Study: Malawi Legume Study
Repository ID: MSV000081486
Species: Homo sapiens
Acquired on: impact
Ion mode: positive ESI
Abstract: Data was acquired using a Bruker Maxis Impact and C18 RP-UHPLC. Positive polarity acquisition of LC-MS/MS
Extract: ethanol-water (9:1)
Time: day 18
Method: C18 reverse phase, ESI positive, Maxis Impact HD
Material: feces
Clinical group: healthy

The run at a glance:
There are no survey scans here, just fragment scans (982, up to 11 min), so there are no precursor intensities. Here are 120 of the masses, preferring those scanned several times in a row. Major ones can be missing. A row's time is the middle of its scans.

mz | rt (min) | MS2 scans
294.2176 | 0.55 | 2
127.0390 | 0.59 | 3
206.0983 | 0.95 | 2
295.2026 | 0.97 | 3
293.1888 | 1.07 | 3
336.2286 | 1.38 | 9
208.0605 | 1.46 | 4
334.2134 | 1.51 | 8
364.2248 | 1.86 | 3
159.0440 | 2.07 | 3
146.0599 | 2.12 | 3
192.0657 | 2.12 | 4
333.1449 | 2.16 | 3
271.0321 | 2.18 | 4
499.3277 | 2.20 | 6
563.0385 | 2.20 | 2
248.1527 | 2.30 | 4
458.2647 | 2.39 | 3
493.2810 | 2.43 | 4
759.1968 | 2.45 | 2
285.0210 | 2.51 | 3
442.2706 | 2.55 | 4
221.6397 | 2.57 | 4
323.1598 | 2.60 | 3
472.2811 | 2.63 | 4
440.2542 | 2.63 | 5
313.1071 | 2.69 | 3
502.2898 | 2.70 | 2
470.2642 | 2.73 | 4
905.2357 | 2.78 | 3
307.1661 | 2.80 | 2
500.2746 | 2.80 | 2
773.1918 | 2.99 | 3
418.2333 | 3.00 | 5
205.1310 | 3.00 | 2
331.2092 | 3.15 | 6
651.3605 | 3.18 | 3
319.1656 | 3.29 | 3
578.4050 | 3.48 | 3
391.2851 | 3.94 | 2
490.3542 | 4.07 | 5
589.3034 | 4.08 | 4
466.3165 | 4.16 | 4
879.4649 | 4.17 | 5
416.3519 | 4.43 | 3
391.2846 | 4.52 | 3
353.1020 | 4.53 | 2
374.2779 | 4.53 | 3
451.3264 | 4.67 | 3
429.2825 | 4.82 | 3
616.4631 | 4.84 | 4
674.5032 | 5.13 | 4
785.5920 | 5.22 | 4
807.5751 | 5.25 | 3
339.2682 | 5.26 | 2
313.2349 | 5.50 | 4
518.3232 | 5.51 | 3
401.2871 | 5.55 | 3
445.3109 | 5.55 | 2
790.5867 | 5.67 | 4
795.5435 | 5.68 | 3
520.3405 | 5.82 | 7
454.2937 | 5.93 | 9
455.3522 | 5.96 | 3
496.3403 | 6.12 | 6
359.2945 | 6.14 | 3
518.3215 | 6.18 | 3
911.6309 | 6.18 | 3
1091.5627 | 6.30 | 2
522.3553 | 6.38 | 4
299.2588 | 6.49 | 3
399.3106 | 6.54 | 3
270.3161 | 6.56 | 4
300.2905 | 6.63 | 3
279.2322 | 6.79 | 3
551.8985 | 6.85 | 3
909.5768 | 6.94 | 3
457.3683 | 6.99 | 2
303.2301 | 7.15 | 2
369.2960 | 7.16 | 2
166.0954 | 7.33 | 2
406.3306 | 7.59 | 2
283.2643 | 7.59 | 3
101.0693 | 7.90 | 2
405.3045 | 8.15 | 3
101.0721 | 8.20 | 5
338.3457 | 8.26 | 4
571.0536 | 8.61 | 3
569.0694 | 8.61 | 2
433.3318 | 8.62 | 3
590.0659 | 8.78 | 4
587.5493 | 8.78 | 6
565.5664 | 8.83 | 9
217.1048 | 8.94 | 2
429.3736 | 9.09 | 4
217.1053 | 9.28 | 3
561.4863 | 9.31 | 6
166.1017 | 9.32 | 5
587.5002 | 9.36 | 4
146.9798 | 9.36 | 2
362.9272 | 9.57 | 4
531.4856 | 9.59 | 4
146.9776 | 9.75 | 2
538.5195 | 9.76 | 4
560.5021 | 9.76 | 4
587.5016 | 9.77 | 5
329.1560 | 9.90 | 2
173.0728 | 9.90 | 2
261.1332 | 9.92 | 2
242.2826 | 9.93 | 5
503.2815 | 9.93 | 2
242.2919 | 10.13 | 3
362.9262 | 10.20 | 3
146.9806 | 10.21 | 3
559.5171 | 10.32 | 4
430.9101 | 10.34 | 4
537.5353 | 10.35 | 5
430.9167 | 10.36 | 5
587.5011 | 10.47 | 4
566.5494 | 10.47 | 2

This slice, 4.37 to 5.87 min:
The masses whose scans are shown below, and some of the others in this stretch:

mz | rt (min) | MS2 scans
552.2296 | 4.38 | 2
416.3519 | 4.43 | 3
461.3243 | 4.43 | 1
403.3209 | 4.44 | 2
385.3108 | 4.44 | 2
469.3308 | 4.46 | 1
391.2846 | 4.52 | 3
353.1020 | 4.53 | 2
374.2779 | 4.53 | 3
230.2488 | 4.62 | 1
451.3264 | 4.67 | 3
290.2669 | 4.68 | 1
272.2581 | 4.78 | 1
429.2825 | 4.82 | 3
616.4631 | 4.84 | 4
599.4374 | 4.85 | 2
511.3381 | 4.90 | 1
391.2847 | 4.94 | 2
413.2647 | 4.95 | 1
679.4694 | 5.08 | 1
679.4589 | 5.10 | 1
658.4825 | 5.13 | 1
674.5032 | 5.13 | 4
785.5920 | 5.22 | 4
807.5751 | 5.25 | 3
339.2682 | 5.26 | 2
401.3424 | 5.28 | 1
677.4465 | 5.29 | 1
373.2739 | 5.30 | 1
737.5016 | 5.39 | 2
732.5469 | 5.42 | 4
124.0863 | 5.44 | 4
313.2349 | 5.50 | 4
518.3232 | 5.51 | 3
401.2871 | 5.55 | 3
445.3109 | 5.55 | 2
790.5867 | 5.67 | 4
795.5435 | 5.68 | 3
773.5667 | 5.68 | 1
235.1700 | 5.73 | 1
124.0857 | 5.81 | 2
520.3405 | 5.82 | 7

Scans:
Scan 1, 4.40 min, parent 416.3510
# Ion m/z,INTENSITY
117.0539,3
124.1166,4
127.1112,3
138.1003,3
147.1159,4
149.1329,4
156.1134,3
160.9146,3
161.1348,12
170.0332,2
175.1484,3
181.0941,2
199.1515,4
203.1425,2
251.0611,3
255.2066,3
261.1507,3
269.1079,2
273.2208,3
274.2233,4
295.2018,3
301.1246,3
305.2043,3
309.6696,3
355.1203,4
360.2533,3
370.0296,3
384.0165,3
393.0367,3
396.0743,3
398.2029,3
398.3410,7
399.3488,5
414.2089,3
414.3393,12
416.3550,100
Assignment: Ion formula probably C27H46NO2+.

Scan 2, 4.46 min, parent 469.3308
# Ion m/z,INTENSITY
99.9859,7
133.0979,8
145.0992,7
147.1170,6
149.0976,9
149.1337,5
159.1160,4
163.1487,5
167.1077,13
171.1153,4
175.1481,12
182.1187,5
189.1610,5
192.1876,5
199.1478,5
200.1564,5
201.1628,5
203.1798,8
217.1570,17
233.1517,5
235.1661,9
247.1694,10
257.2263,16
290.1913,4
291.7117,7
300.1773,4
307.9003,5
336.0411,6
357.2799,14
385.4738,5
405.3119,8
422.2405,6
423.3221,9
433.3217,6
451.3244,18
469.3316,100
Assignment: Ion formula C30H45O4+; adduct and structure open.

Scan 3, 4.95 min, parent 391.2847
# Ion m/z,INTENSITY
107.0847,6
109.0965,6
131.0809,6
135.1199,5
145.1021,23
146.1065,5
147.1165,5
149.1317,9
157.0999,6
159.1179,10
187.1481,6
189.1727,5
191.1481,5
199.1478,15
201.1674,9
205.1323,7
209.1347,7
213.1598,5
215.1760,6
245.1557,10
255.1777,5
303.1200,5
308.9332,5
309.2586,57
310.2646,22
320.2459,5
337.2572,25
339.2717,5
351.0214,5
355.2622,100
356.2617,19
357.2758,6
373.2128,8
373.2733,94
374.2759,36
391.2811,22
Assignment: Level 3: C24H38O4 | [M+H]+ | 12-Ketolithocholic acid or isomer | CC(CCC(=O)O)C1CCC2C3CCC4CC(O)CCC4(C)C3CC(=O)C12C. Compound class: Lipids and lipid-like molecules / Steroids and steroid derivatives.
Peaks: m/z 145.1021 C11H13+; m/z 149.1317 C11H17+; m/z 199.1478 C15H19+ (C9H20O4 lost); m/z 245.1557 C16H21O2+ (C8H18O2 lost); m/z 309.2586 C23H33+; m/z 355.2622 C24H35O2+ (2 H2O lost); m/z 373.2733 C24H37O3+ (H2O lost); m/z 391.2811 C24H39O4+ precursor

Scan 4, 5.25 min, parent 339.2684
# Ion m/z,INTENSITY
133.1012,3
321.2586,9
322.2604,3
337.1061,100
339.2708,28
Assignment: Ion formula probably C24H35O+. A better scan would help confirm this. Much of the strong signal is not assigned to this ion.

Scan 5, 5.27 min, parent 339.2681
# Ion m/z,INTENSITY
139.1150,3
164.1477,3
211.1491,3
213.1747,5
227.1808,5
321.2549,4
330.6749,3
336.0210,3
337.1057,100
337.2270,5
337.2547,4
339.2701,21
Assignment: Ion formula probably C24H35O+. A better scan would help confirm this. Much of the strong signal is not assigned to this ion.

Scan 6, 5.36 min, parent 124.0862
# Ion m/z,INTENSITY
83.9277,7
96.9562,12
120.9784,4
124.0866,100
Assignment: Ion formula probably C6H10N3+. A better scan would help confirm this.

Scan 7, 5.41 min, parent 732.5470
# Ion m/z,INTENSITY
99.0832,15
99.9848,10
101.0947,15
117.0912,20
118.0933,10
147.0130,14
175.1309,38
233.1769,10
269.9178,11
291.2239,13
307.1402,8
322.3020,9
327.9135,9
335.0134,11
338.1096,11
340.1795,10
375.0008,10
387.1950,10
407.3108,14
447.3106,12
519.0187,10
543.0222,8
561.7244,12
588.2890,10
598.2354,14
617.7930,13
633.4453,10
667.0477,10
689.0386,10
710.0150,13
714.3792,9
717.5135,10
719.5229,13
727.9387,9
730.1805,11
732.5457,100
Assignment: Ion formula probably C36H78NO13+. A better scan would help confirm this.

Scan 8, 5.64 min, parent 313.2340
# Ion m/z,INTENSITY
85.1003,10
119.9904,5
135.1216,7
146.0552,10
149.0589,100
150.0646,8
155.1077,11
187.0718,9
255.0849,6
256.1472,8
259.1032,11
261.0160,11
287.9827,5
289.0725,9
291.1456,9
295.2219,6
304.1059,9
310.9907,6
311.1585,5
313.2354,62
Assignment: Low-mass fragments fit 85.1003 C6H13+.

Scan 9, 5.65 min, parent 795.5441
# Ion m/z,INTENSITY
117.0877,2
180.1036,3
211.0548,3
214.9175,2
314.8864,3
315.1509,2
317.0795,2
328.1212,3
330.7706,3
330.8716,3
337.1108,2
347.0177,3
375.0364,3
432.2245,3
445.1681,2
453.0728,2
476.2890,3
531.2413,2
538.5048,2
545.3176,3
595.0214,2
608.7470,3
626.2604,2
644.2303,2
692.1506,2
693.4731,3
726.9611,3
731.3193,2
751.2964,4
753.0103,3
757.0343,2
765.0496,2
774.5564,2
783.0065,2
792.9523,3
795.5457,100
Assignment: Ion formula probably C39H80NaO14+. This ion alone may not settle the call.

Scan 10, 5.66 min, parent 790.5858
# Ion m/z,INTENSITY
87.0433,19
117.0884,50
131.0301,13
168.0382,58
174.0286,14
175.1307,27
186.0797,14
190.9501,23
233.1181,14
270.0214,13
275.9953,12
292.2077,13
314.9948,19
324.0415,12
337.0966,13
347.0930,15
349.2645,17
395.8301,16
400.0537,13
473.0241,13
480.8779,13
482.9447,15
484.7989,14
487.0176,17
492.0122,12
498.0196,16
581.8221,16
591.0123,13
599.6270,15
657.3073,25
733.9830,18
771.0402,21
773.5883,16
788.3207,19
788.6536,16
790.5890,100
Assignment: Ion formula probably C39H84NO14+. This ion alone may not settle the call. Much of the strong signal is not assigned to this ion.

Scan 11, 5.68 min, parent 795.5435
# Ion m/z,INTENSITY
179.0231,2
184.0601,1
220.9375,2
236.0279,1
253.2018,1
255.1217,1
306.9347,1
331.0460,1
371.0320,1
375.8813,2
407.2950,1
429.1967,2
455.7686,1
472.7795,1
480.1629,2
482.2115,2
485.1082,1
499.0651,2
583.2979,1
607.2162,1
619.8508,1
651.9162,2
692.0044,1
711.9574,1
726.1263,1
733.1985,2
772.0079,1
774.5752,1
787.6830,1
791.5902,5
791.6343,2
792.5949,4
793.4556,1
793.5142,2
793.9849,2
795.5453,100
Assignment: Ion formula probably C39H80NaO14+. This ion alone may not settle the call.

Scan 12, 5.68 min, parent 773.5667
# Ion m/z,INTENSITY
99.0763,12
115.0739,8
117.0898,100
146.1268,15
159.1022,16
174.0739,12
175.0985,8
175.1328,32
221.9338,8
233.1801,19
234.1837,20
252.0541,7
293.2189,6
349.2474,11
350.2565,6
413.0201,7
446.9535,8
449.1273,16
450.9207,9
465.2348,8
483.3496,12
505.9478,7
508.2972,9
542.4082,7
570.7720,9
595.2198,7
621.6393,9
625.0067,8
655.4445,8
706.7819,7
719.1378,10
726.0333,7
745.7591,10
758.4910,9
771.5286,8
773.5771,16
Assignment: Ion formula probably C39H81O14+. A better scan would help confirm this.

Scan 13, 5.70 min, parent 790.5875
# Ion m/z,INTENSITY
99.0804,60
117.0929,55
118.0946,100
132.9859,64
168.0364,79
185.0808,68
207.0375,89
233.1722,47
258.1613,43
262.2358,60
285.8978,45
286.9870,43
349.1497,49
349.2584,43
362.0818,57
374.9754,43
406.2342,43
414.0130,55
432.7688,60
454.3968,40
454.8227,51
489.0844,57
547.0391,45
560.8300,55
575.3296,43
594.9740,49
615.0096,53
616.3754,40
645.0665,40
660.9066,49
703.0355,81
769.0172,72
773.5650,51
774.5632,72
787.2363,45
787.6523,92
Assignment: Ion formula probably C39H84NO14+. This ion alone may not settle the call. Much of the strong signal is not assigned to this ion.

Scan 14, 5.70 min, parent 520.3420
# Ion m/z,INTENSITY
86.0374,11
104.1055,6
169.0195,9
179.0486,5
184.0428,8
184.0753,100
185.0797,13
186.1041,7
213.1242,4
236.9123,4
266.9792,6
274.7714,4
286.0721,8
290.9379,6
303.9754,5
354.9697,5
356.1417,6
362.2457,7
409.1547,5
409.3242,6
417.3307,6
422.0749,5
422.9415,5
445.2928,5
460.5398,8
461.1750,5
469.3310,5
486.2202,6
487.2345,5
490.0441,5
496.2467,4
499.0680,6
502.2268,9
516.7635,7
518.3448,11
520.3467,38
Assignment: Probably LPC 18:2, C26H50NO7P, as [M+H]+. Estimated probability 0.74.
Peaks: m/z 179.0486 C13H7O+; m/z 184.0753 C12H10NO+; m/z 213.1242 C8H22O4P+; m/z 362.2457 C18H37NO4P+ (C8H14O3 lost)

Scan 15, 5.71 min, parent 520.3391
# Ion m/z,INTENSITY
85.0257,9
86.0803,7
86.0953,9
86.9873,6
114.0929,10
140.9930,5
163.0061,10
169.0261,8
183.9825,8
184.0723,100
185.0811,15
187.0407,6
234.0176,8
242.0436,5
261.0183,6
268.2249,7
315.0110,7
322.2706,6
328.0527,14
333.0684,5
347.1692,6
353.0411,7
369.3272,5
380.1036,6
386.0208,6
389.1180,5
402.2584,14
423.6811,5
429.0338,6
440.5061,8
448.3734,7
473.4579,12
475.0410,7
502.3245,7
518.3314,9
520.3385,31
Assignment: Tentatively the lipid LPC 18:2 (C26H50NO7P, [M+H]+). Estimated probability 0.56.
Peaks: m/z 86.0953 C5H12N+; m/z 169.0261 C4H10O5P+; m/z 184.0723 C5H15NO4P+; m/z 185.0811 C9H13O4+

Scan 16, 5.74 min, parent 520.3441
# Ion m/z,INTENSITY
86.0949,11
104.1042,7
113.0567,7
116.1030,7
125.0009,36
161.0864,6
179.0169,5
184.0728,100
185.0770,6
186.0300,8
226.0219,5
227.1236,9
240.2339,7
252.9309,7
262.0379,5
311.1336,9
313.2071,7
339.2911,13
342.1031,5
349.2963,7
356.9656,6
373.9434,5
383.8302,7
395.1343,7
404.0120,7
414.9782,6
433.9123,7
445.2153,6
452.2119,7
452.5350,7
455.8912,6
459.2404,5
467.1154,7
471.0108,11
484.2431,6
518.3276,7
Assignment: Likely formula C26H50NO7P ([M+H]+, ion C26H51NO7P+). Estimated probability 0.91. Class: Glycerophospholipids. A better scan would help confirm this.
Peaks: m/z 125.0009 C2H6O4P+; m/z 184.0728 C5H15NO4P+; m/z 240.2339 C15H30NO+; m/z 339.2911 C21H39O3+ (C5H12NO4P lost)

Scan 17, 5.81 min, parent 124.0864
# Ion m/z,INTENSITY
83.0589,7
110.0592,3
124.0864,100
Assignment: Ion formula C6H10N3+; adduct and structure open. A better scan would help confirm this.

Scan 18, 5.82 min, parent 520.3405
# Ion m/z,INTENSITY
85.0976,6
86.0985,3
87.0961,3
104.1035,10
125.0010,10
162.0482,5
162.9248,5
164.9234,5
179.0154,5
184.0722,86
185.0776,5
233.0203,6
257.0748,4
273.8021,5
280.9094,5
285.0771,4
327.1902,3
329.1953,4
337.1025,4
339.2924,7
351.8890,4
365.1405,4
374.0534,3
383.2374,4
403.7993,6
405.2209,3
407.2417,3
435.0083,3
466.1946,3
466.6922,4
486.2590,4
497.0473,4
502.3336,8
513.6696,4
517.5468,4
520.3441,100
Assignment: Tentatively the lipid LPC 18:2 (C26H50NO7P, [M+H]+). Estimated probability 0.58.
Peaks: m/z 125.0010 C2H6O4P+; m/z 184.0722 C5H15NO4P+; m/z 233.0203 C8H10O6P+; m/z 502.3336 C26H49NO6P+ (H2O lost); m/z 520.3441 C26H51NO7P+ precursor

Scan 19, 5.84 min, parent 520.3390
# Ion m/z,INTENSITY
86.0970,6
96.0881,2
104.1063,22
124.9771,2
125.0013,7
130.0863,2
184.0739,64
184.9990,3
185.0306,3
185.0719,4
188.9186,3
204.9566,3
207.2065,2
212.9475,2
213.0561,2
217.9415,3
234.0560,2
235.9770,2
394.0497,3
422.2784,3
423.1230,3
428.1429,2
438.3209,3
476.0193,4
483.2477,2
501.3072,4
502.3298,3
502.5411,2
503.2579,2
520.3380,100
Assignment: Tentatively the lipid LPC 18:2 (C26H50NO7P, [M+H]+). Estimated probability 0.62.
Peaks: m/z 86.0970 C5H12N+; m/z 104.1063 C5H14NO+; m/z 184.0739 C5H15NO4P+; m/z 184.9990 C7H6O4P+; m/z 502.3298 C26H49NO6P+ (H2O lost); m/z 520.3380 C26H51NO7P+ precursor

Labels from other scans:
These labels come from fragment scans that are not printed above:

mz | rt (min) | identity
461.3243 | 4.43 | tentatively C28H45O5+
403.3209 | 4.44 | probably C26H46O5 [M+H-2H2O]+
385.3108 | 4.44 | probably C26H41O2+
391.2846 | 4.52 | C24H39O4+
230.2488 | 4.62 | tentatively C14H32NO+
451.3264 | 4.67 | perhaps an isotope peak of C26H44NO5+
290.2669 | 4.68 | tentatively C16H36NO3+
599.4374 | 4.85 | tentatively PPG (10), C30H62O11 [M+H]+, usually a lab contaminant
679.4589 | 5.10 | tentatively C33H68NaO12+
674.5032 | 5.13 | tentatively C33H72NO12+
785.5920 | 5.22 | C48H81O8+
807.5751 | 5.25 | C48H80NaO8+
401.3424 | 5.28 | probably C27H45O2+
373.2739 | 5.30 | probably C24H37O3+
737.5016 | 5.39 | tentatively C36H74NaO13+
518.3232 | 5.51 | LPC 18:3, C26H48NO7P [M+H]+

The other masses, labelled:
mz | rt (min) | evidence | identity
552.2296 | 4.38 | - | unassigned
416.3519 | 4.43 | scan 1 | tentatively C27H46NO2+
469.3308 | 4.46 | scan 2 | probably C30H45O4+
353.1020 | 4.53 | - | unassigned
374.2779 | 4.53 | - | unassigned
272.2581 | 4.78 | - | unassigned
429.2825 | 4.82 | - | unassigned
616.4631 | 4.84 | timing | probably [M+NH4]+ of the molecule that gives 599.4374 (tentatively PPG (10)), usually a lab contaminant
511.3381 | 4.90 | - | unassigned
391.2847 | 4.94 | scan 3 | tentatively 12-Ketolithocholic acid or an isomer, C24H38O4 [M+H]+
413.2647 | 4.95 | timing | probably [M+Na]+ of the molecule that gives 391.2847 (tentatively 12-Ketolithocholic acid or an isomer)
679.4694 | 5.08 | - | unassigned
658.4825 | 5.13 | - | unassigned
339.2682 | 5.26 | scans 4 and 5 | tentatively C24H35O+ (the spectrum may be mixed)
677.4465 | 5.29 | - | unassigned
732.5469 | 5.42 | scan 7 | tentatively C36H78NO13+
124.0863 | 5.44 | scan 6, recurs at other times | tentatively C6H10N3+ (perhaps background, or a peak's tail)
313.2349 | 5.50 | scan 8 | unassigned
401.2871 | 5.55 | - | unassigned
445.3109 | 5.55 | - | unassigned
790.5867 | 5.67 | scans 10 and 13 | tentatively C39H84NO14+ (the spectrum may be mixed)
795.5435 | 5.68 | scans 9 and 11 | tentatively C39H80NaO14+
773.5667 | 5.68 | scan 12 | tentatively C39H81O14+
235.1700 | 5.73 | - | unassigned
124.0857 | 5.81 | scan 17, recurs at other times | probably C6H10N3+ (perhaps background, or a peak's tail)
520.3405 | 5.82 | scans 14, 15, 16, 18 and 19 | likely LPC 18:2, C26H50NO7P [M+H]+

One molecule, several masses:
- At 4.85 min, 2 masses probably come from one molecule, tentatively PPG (10) (C30H62O11), usually a lab contaminant: 599.4374 [M+H]+ and 616.4631 [M+NH4]+.
- At 4.94 min, 2 masses probably come from one molecule, tentatively 12-Ketolithocholic acid or an isomer (C24H38O4): 391.2847 [M+H]+ and 413.2647 [M+Na]+.